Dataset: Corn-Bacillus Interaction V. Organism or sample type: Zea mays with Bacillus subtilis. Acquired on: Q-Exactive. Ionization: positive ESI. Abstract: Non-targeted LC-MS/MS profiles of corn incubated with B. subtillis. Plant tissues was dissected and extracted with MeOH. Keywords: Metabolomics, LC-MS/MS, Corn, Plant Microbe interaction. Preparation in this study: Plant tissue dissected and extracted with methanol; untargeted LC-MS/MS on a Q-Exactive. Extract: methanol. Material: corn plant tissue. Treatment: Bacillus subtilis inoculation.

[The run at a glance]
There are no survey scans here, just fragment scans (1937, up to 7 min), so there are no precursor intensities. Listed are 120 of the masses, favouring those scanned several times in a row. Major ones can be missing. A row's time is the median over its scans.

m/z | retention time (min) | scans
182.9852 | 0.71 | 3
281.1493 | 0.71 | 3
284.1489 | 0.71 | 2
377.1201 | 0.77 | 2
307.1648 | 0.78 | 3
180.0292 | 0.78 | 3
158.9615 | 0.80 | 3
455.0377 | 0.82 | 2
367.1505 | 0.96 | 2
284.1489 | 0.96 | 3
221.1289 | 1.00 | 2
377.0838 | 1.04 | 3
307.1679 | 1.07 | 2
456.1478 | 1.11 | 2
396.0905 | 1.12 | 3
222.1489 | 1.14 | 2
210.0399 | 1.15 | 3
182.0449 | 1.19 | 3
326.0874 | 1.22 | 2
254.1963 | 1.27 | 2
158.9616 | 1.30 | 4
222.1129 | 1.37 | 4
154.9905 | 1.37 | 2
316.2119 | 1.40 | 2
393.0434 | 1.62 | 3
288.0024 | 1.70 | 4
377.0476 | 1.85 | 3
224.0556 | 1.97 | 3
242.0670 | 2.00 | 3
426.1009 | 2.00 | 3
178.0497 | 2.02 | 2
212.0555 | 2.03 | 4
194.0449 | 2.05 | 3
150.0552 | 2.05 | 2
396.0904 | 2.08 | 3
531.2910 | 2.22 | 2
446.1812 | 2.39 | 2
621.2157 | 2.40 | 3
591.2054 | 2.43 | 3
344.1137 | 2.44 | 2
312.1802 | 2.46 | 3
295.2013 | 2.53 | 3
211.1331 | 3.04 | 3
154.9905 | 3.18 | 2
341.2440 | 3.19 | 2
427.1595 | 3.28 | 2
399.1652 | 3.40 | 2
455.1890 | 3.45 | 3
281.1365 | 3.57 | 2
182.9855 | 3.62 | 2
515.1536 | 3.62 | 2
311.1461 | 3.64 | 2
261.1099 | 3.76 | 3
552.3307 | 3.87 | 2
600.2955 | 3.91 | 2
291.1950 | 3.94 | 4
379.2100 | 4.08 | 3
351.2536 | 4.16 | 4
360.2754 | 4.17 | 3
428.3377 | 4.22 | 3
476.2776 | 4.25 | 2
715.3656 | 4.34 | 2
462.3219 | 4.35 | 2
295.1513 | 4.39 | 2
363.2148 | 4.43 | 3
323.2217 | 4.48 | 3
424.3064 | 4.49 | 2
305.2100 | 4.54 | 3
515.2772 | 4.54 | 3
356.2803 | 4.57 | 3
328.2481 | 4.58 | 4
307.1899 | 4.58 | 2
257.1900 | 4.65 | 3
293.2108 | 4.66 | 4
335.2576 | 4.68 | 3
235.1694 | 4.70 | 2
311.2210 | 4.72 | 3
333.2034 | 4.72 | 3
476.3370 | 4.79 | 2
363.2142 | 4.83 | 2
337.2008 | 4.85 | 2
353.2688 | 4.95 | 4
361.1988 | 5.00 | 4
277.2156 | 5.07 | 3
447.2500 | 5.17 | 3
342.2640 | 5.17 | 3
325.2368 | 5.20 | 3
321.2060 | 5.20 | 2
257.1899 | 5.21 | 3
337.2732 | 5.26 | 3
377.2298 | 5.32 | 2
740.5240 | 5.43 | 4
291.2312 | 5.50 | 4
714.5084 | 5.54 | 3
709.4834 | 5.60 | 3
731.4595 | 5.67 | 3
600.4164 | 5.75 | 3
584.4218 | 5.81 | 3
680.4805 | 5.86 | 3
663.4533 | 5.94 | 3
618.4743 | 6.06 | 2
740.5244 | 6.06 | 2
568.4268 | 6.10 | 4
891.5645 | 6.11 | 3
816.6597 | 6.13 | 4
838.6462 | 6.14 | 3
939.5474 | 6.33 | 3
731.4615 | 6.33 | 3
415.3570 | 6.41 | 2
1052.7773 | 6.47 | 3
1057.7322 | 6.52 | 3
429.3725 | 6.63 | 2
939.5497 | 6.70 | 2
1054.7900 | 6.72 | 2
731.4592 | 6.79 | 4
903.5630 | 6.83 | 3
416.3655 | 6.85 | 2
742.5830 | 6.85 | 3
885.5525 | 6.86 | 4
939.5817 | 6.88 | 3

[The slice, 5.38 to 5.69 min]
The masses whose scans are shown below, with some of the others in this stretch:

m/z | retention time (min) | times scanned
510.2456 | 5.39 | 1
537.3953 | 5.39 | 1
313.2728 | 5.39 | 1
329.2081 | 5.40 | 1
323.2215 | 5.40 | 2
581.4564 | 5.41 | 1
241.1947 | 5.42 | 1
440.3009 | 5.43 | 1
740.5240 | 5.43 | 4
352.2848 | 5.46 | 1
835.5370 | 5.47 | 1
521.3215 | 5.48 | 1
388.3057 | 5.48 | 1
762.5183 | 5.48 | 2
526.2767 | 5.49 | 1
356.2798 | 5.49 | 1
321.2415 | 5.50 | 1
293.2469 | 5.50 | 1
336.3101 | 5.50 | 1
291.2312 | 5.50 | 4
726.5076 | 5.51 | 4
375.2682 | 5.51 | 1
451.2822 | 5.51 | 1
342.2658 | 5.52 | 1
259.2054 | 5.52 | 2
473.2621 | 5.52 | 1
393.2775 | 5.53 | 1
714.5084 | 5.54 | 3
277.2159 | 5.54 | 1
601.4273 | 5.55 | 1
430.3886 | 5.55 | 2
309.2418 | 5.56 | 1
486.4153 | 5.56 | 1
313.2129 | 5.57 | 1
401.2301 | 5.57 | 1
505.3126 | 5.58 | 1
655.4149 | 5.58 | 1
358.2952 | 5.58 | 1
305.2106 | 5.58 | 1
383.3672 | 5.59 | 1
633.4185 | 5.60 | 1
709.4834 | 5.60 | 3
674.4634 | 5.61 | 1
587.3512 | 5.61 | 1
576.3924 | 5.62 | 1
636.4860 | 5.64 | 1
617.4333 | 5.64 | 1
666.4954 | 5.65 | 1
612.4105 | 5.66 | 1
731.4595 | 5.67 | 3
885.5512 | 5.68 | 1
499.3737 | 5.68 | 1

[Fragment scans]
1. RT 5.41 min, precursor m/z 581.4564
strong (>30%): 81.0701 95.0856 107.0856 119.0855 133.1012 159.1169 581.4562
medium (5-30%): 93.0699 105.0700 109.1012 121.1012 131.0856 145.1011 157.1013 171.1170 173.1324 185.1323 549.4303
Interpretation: Ion formula C38H61O4+; adduct and structure open. Confidence 0.93.
Assigned peaks: 81.0701 C6H9+ | 93.0699 C7H9+ | 95.0856 C7H11+ | 105.0700 C8H9+ | 107.0856 C8H11+ | 109.1012 C8H13+ | 119.0855 C9H11+ | 121.1012 C9H13+ | 131.0856 C10H11+ | 133.1012 C10H13+ | 145.1011 C11H13+ | 157.1013 C12H13+ | 159.1169 C12H15+ | 171.1170 C13H15+ | 173.1324 C13H17+ | 185.1323 C14H17+ | 549.4303 C37H57O3+ | 581.4562 C38H61O4+ precursor

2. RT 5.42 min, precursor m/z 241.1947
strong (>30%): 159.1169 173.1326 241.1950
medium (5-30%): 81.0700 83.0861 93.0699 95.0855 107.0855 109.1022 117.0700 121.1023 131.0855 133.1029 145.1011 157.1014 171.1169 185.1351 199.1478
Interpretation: Ion formula C18H25+; adduct and structure open. Confidence 0.99.
Assigned peaks: 81.0700 C6H9+ | 83.0861 C6H11+ | 93.0699 C7H9+ | 95.0855 C7H11+ | 107.0855 C8H11+ | 109.1022 C8H13+ | 117.0700 C9H9+ | 121.1023 C9H13+ | 131.0855 C10H11+ | 145.1011 C11H13+ | 157.1014 C12H13+ | 159.1169 C12H15+ | 171.1169 C13H15+ | 173.1326 C13H17+ | 199.1478 C15H19+ | 241.1950 C18H25+ precursor

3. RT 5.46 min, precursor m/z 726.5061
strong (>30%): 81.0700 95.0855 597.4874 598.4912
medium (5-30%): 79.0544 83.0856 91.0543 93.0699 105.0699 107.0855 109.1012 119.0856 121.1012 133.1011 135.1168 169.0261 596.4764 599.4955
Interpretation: Tentatively CCC=CCC=CCC=CCCCCCCCC(=O)OC(COC(=O)CCCCCCCC=CCC=CCCCCC)COP(=O)(O)OC or a related isomer (C40H69O8P, [M+NH4]+). Confidence 0.65. Likely class: Glycerophospholipids.
Assigned peaks: 79.0544 C6H7+ | 81.0700 C6H9+ | 83.0856 C6H11+ | 91.0543 C7H7+ | 93.0699 C7H9+ | 95.0855 C7H11+ | 105.0699 C8H9+ | 107.0855 C8H11+ | 109.1012 C8H13+ | 119.0856 C9H11+ | 121.1012 C9H13+ | 133.1011 C10H13+ | 135.1168 C10H15+ | 169.0261 C4H10O5P+

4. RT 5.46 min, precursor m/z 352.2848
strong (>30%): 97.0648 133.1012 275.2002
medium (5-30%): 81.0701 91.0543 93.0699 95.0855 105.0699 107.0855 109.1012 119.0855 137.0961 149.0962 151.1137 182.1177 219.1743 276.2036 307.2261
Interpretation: Ion formula probably C21H38NO3+. Confidence 0.81.
Assigned peaks: 81.0701 C6H9+ | 91.0543 C7H7+ | 93.0699 C7H9+ | 95.0855 C7H11+ | 97.0648 C6H9O+ | 105.0699 C8H9+ | 107.0855 C8H11+ | 109.1012 C8H13+ | 119.0855 C9H11+ | 133.1012 C10H13+ | 137.0961 C9H13O+ | 149.0962 C10H13O+ | 182.1177 C10H16NO2+ | 219.1743 C15H23O+ | 275.2002 C18H27O2+ | 307.2261 C19H31O3+

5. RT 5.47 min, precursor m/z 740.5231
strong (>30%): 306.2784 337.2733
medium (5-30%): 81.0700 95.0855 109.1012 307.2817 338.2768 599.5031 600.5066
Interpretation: C41H75NO8P+; most likely C41H74NO8P as [M+H]+. No structure assigned. Confidence 0.97. Likely class: Glycerophospholipids.
Assigned peaks: 81.0700 C6H9+ | 95.0855 C7H11+ | 109.1012 C8H13+ | 306.2784 C20H36NO+ | 337.2733 C21H37O3+ | 599.5031 C39H67O4+

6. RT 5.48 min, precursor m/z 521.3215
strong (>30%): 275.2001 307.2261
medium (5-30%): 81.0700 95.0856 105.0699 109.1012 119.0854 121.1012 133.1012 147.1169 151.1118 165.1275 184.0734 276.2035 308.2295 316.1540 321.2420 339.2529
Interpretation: C28H45N2O7+; most likely C28H41NO7 as [M+NH4]+. No structure assigned. Confidence 0.76.
Assigned peaks: 81.0700 C6H9+ | 95.0856 C7H11+ | 105.0699 C8H9+ | 109.1012 C8H13+ | 119.0854 C9H11+ | 121.1012 C9H13+ | 133.1012 C10H13+ | 147.1169 C11H15+ | 151.1118 C10H15O+ | 165.1275 C11H17O+ | 275.2001 C18H27O2+ | 307.2261 C19H31O3+ | 316.1540 C18H22NO4+ | 321.2420 C20H33O3+ | 339.2529 C20H35O4+

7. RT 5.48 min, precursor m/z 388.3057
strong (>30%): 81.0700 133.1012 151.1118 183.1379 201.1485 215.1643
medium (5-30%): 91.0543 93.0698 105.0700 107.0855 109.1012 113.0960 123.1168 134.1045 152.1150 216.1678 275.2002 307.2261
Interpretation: C21H42NO5+; most likely C21H38O5 as [M+NH4]+. No structure assigned. Confidence 0.81.
Assigned peaks: 81.0700 C6H9+ | 91.0543 C7H7+ | 93.0698 C7H9+ | 105.0700 C8H9+ | 107.0855 C8H11+ | 109.1012 C8H13+ | 113.0960 C7H13O+ | 123.1168 C9H15+ | 133.1012 C10H13+ | 151.1118 C10H15O+ | 183.1379 C11H19O2+ | 201.1485 C11H21O3+ | 215.1643 C12H23O3+ | 275.2002 C18H27O2+ | 307.2261 C19H31O3+

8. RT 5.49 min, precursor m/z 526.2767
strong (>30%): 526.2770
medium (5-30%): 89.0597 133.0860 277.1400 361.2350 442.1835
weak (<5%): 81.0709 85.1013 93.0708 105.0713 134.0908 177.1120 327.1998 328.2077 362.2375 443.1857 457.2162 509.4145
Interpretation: Appears at about the same time as scan 6, and the two masses fit one molecule, C28H41NO7, as [M+NH4]+ there and [M+Na]+ here. The ion is then C28H41NNaO7+.
Assigned peaks: 81.0709 C6H9+ | 85.1013 C6H13+ | 93.0708 C7H9+ | 277.1400 C14H22NaO4+ | 328.2077 C15H31NNaO5+ | 442.1835 C22H29NNaO7+ | 526.2770 C28H41NNaO7+ precursor

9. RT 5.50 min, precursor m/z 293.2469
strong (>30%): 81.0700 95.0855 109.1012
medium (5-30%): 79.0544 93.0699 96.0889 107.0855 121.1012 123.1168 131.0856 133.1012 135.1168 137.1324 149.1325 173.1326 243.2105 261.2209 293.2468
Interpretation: Tentatively the lipid FA 18:3 methyl ester (C19H32O2, [M+H]+). Confidence 0.54.
Assigned peaks: 79.0544 C6H7+ | 81.0700 C6H9+ | 93.0699 C7H9+ | 95.0855 C7H11+ | 107.0855 C8H11+ | 109.1012 C8H13+ | 121.1012 C9H13+ | 123.1168 C9H15+ | 131.0856 C10H11+ | 133.1012 C10H13+ | 135.1168 C10H15+ | 137.1324 C10H17+ | 149.1325 C11H17+ | 243.2105 C18H27+ | 261.2209 C18H29O+ | 293.2468 C19H33O2+ precursor

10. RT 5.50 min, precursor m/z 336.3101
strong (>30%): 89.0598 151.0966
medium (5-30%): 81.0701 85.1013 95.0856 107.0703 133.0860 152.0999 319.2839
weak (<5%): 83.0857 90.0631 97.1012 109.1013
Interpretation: [M+NH4]+ of C18H38O4; probably Triethylene Glycol Monododecyl Ether, CCCCCCCCCCCCOCCOCCOCCO or a near isomer. Confidence 0.70. Likely class: Organooxygen compounds.
Assigned peaks: 81.0701 C6H9+ | 83.0857 C6H11+ | 85.1013 C6H13+ | 95.0856 C7H11+ | 97.1012 C7H13+ | 107.0703 C4H11O3+ | 109.1013 C8H13+ | 151.0966 C6H15O4+ | 319.2839 C18H39O4+

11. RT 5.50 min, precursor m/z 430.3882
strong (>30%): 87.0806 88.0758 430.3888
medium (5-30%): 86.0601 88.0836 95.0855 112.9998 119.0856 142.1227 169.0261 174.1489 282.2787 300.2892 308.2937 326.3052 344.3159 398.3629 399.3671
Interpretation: Ion formula probably C25H52NO4+. Confidence 0.59.
Assigned peaks: 86.0601 C4H8NO+ | 87.0806 C5H11O+ | 88.0758 C4H10NO+ | 95.0855 C7H11+ | 119.0856 C9H11+ | 142.1227 C8H16NO+ | 174.1489 C9H20NO2+ | 282.2787 C18H36NO+ | 300.2892 C18H38NO2+ | 326.3052 C20H40NO2+ | 344.3159 C20H42NO3+ | 398.3629 C24H48NO3+ | 430.3888 C25H52NO4+ precursor

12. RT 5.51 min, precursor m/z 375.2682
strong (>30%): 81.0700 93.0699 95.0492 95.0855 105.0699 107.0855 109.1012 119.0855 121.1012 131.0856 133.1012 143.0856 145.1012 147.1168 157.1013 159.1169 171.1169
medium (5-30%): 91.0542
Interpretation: Ion formula probably C27H35O+. Confidence 0.74.
Candidates, with the chance of each: 3-hydroxy-10'-apo-alpha-carotenal, CC(C=CC=O)=CC=CC=C(C)C=CC=C(C)C=CC1C(C)=CC(O)CC1(C)C as [M+H-H2O]+ (0.13) | CC(C=CC=O)=CC=CC=C(C)C=CC=C(C)C=CC1C(C)=CC=CC1(C)C as [M+H]+ (in silico) (0.09) | none of these (0.78)
Assigned peaks: 81.0700 C6H9+ | 91.0542 C7H7+ | 93.0699 C7H9+ | 95.0492 C6H7O+ | 95.0855 C7H11+ | 105.0699 C8H9+ | 107.0855 C8H11+ | 109.1012 C8H13+ | 119.0855 C9H11+ | 121.1012 C9H13+ | 131.0856 C10H11+ | 133.1012 C10H13+ | 143.0856 C11H11+ | 145.1012 C11H13+ | 147.1168 C11H15+ | 157.1013 C12H13+ | 159.1169 C12H15+ | 171.1169 C13H15+

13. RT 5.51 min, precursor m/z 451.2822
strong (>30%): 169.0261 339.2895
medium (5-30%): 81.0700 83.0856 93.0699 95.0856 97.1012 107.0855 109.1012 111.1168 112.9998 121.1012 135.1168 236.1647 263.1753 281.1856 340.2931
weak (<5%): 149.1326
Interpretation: Tentatively CCCCCCCCC=CCCCCCCCC(=O)OCC(O)COP(=O)(O)OC or a related isomer (C22H43O7P, [M+H]+). Confidence 0.63.
Assigned peaks: 81.0700 C6H9+ | 83.0856 C6H11+ | 93.0699 C7H9+ | 95.0856 C7H11+ | 97.1012 C7H13+ | 107.0855 C8H11+ | 109.1012 C8H13+ | 111.1168 C8H15+ | 112.9998 CH6O4P+ | 121.1012 C9H13+ | 135.1168 C10H15+ | 149.1326 C11H17+ | 169.0261 C4H10O5P+ | 263.1753 C13H28O3P+ | 281.1856 C13H30O4P+ | 339.2895 C21H39O3+

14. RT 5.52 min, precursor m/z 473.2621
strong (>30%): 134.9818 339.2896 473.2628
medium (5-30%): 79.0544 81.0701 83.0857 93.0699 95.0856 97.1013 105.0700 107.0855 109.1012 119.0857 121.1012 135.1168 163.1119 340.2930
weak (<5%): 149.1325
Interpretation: Elutes with scan 13, and the two masses fit one molecule, C22H43O7P, as [M+H]+ there and [M+Na]+ here. Tentatively CCCCCCCCC=CCCCCCCCC(=O)OCC(O)COP(=O)(O)OC or a related isomer (C22H43O7P, [M+Na]+). Confidence 0.51. Likely class: Glycerophospholipids.
Candidates for C22H43O7P [M+Na]+, with the chance of each: CCCCCCCCC=CCCCCCCCC(=O)OCC(O)COP(=O)(O)OC (0.36) | CCCCCCCCC=CCCCCCCCC(=O)OC(CO)COP(=O)(O)OC (0.16) | none of these (0.48)
Assigned peaks: 79.0544 C6H7+ | 81.0701 C6H9+ | 83.0857 C6H11+ | 93.0699 C7H9+ | 95.0856 C7H11+ | 97.1013 C7H13+ | 105.0700 C8H9+ | 107.0855 C8H11+ | 109.1012 C8H13+ | 119.0857 C9H11+ | 121.1012 C9H13+ | 134.9818 CH5NaO4P+ | 135.1168 C10H15+ | 149.1325 C11H17+ | 163.1119 C11H15O+ | 473.2628 C22H43NaO7P+ precursor

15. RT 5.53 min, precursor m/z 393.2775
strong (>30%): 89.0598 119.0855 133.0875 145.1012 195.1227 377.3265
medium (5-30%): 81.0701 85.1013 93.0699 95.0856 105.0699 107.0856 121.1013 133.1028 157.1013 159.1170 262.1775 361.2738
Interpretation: Ion formula probably C27H37O2+. Confidence 0.51.
Candidates for C27H36O2 [M+H]+, with the chance of each: 3-hydroxy-10'-apo-alpha-carotenal, CC(C=CC=O)=CC=CC=C(C)C=CC=C(C)C=CC1C(C)=CC(O)CC1(C)C (0.37) | none of these (0.63)
Assigned peaks: 81.0701 C6H9+ | 85.1013 C6H13+ | 93.0699 C7H9+ | 95.0856 C7H11+ | 105.0699 C8H9+ | 107.0856 C8H11+ | 119.0855 C9H11+ | 121.1013 C9H13+ | 145.1012 C11H13+ | 157.1013 C12H13+ | 159.1170 C12H15+

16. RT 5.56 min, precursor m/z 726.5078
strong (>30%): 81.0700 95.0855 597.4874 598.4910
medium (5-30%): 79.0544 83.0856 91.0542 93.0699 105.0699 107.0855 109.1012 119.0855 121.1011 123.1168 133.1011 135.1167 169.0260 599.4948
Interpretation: Tentatively CCC=CCC=CCC=CCCCCCCCC(=O)OC(COC(=O)CCCCCCCC=CCC=CCCCCC)COP(=O)(O)OC or a related isomer (C40H69O8P, [M+NH4]+). Confidence 0.65. Likely class: Glycerophospholipids.
Assigned peaks: 79.0544 C6H7+ | 81.0700 C6H9+ | 83.0856 C6H11+ | 91.0542 C7H7+ | 93.0699 C7H9+ | 95.0855 C7H11+ | 105.0699 C8H9+ | 107.0855 C8H11+ | 109.1012 C8H13+ | 119.0855 C9H11+ | 121.1011 C9H13+ | 123.1168 C9H15+ | 133.1011 C10H13+ | 135.1167 C10H15+ | 169.0260 C4H10O5P+

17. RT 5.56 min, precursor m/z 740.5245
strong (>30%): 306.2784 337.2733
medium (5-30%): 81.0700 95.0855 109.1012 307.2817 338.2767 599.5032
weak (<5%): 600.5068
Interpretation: C41H75NO8P+; most likely C41H74NO8P as [M+H]+. No structure assigned. Confidence 0.97. Likely class: Glycerophospholipids.
Assigned peaks: 81.0700 C6H9+ | 95.0855 C7H11+ | 109.1012 C8H13+ | 306.2784 C20H36NO+ | 337.2733 C21H37O3+ | 599.5032 C39H67O4+

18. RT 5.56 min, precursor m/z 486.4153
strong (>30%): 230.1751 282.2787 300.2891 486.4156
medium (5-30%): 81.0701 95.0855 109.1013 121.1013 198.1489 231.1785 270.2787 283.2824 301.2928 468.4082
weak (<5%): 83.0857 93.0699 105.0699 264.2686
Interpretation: Tentatively the lipid Cer 28:1;O4 (C28H55NO5, [M+H]+). Confidence 0.54.
Assigned peaks: 81.0701 C6H9+ | 83.0857 C6H11+ | 93.0699 C7H9+ | 95.0855 C7H11+ | 105.0699 C8H9+ | 109.1013 C8H13+ | 121.1013 C9H13+ | 198.1489 C11H20NO2+ | 230.1751 C12H24NO3+ | 264.2686 C18H34N+ | 270.2787 C17H36NO+ | 282.2787 C18H36NO+ | 300.2891 C18H38NO2+ | 468.4082 C28H54NO4+ | 486.4156 C28H56NO5+ precursor

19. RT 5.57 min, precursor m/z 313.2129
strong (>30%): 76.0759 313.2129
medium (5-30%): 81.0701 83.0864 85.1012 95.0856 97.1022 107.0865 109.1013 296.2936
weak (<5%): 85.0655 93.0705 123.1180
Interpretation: Ion formula C19H30NaO2+; adduct and structure open. Another ion of the same compound would help confirm this.

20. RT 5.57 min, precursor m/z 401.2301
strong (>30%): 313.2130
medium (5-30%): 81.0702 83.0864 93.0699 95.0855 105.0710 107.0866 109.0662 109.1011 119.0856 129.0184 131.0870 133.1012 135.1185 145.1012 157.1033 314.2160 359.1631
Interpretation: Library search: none. No confident formula. Small ions: 145.1012 C11H13+, 133.1012 C10H13+, 119.0856 C9H11+, 109.1011 C8H13+, 107.0866 C8H11+, 105.0710 C8H9+, 95.0855 C7H11+, 93.0699 C7H9+, 83.0864 C6H11+, 81.0702 C6H9+.

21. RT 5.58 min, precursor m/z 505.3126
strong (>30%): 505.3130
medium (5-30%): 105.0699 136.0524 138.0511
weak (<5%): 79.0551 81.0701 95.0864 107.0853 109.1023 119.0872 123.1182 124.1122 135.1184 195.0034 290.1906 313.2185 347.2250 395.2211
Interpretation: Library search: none. No confident formula. Small ions: 124.1122 C8H14N+, 109.1023 C8H13+, 107.0853 C8H11+, 105.0699 C8H9+, 95.0864 C7H11+, 81.0701 C6H9+, 79.0551 C6H7+.

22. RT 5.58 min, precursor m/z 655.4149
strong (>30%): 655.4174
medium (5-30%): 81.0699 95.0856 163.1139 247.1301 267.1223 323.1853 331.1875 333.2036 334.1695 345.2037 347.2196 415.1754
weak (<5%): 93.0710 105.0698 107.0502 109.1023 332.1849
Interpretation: Ion formula probably C37H60NaO8+. Another ion of the same compound would help confirm this. Confidence 0.50.
Assigned peaks: 81.0699 C6H9+ | 93.0710 C7H9+ | 95.0856 C7H11+ | 105.0698 C8H9+ | 107.0502 C7H7O+ | 109.1023 C8H13+ | 247.1301 C13H20NaO3+ | 331.1875 C18H28NaO4+ | 415.1754 C21H28NaO7+ | 655.4174 C37H60NaO8+ precursor

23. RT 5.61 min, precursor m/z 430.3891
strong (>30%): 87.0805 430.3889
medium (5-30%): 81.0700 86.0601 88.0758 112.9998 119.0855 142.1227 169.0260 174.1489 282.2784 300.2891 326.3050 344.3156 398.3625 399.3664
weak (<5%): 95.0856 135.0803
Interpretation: Ion formula probably C25H52NO4+. Confidence 0.59.
Assigned peaks: 81.0700 C6H9+ | 86.0601 C4H8NO+ | 87.0805 C5H11O+ | 88.0758 C4H10NO+ | 95.0856 C7H11+ | 119.0855 C9H11+ | 135.0803 C9H11O+ | 142.1227 C8H16NO+ | 174.1489 C9H20NO2+ | 282.2784 C18H36NO+ | 300.2891 C18H38NO2+ | 326.3050 C20H40NO2+ | 344.3156 C20H42NO3+ | 398.3625 C24H48NO3+ | 430.3889 C25H52NO4+ precursor

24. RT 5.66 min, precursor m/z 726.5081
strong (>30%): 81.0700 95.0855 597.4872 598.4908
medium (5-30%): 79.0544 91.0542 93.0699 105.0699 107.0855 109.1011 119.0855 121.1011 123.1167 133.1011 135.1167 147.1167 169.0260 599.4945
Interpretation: Tentatively CCC=CCC=CCC=CCCCCCCCC(=O)OC(COC(=O)CCCCCCCC=CCC=CCCCCC)COP(=O)(O)OC or a related isomer (C40H69O8P, [M+NH4]+). Confidence 0.65.
Assigned peaks: 79.0544 C6H7+ | 81.0700 C6H9+ | 91.0542 C7H7+ | 93.0699 C7H9+ | 95.0855 C7H11+ | 105.0699 C8H9+ | 107.0855 C8H11+ | 109.1011 C8H13+ | 119.0855 C9H11+ | 121.1011 C9H13+ | 123.1167 C9H15+ | 133.1011 C10H13+ | 135.1167 C10H15+ | 147.1167 C11H15+ | 169.0260 C4H10O5P+

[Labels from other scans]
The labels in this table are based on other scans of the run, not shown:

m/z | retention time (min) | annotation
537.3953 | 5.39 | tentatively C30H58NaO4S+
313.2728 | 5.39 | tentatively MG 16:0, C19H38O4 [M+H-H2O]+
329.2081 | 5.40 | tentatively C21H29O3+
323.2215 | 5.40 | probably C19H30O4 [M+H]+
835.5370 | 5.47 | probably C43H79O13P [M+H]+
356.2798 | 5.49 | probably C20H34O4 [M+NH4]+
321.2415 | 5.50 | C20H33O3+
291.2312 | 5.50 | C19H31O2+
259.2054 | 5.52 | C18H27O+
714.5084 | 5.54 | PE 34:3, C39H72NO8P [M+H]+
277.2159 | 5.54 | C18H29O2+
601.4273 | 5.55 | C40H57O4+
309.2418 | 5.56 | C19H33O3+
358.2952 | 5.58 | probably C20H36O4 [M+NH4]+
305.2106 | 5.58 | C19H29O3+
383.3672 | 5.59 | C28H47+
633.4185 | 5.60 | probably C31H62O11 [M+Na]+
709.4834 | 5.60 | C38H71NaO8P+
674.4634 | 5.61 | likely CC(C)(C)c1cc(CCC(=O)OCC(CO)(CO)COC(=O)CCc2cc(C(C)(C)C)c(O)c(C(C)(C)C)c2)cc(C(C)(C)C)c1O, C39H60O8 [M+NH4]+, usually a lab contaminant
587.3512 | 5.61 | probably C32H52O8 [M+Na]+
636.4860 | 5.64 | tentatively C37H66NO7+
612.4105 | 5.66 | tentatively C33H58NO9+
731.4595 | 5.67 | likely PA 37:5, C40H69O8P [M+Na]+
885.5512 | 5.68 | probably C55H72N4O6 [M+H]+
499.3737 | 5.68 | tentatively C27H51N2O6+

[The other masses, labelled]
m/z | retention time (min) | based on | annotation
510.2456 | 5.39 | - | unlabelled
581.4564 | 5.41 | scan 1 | C38H61O4+
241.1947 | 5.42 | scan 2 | C18H25+
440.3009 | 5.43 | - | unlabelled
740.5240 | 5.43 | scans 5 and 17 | probably C41H74NO8P [M+H]+
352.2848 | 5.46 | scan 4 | tentatively C21H38NO3+
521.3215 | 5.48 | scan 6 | probably C28H41NO7 [M+NH4]+
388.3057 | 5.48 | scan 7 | probably C21H38O5 [M+NH4]+
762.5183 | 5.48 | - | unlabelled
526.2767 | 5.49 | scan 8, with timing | probably [M+Na]+ of the molecule that gives 521.3215 (C28H41NO7)
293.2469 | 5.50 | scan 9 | tentatively FA 18:3 methyl ester, C19H32O2 [M+H]+
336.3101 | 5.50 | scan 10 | likely Triethylene Glycol Monododecyl Ether or an isomer, C18H38O4 [M+NH4]+, usually a lab contaminant
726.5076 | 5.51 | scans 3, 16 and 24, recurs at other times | tentatively CCC=CCC=CCC=CCCCCCCCC(=O)OC(COC(=O)CCCCCCCC=CCC=CCCCCC)COP(=O)(O)OC or an isomer, C40H69O8P [M+NH4]+ (perhaps background, or a peak's tail)
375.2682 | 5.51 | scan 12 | tentatively C27H35O+
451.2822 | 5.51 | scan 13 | tentatively CCCCCCCCC=CCCCCCCCC(=O)OCC(O)COP(=O)(O)OC or an isomer, C22H43O7P [M+H]+
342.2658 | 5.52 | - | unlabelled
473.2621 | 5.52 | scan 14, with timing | probably [M+Na]+ of the molecule that gives 451.2822 (tentatively CCCCCCCCC=CCCCCCCCC(=O)OCC(O)COP(=O)(O)OC or an isomer)
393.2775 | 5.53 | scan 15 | tentatively C27H37O2+
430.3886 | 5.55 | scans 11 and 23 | tentatively C25H52NO4+
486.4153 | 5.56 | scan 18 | tentatively Cer 28:1;O4, C28H55NO5 [M+H]+
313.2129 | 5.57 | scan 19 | probably C19H30NaO2+
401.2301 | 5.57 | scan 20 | unlabelled
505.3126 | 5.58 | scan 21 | unlabelled
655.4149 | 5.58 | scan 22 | tentatively C37H60NaO8+
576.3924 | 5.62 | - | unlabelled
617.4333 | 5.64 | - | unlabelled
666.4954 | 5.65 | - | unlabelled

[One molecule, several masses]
- At 5.48 min, 2 masses probably come from one molecule, C28H41NO7: 521.3215 [M+NH4]+ and 526.2767 [M+Na]+.
- At 5.51 min, 2 masses probably come from one molecule, tentatively CCCCCCCCC=CCCCCCCCC(=O)OCC(O)COP(=O)(O)OC or an isomer (C22H43O7P): 451.2822 [M+H]+ and 473.2621 [M+Na]+.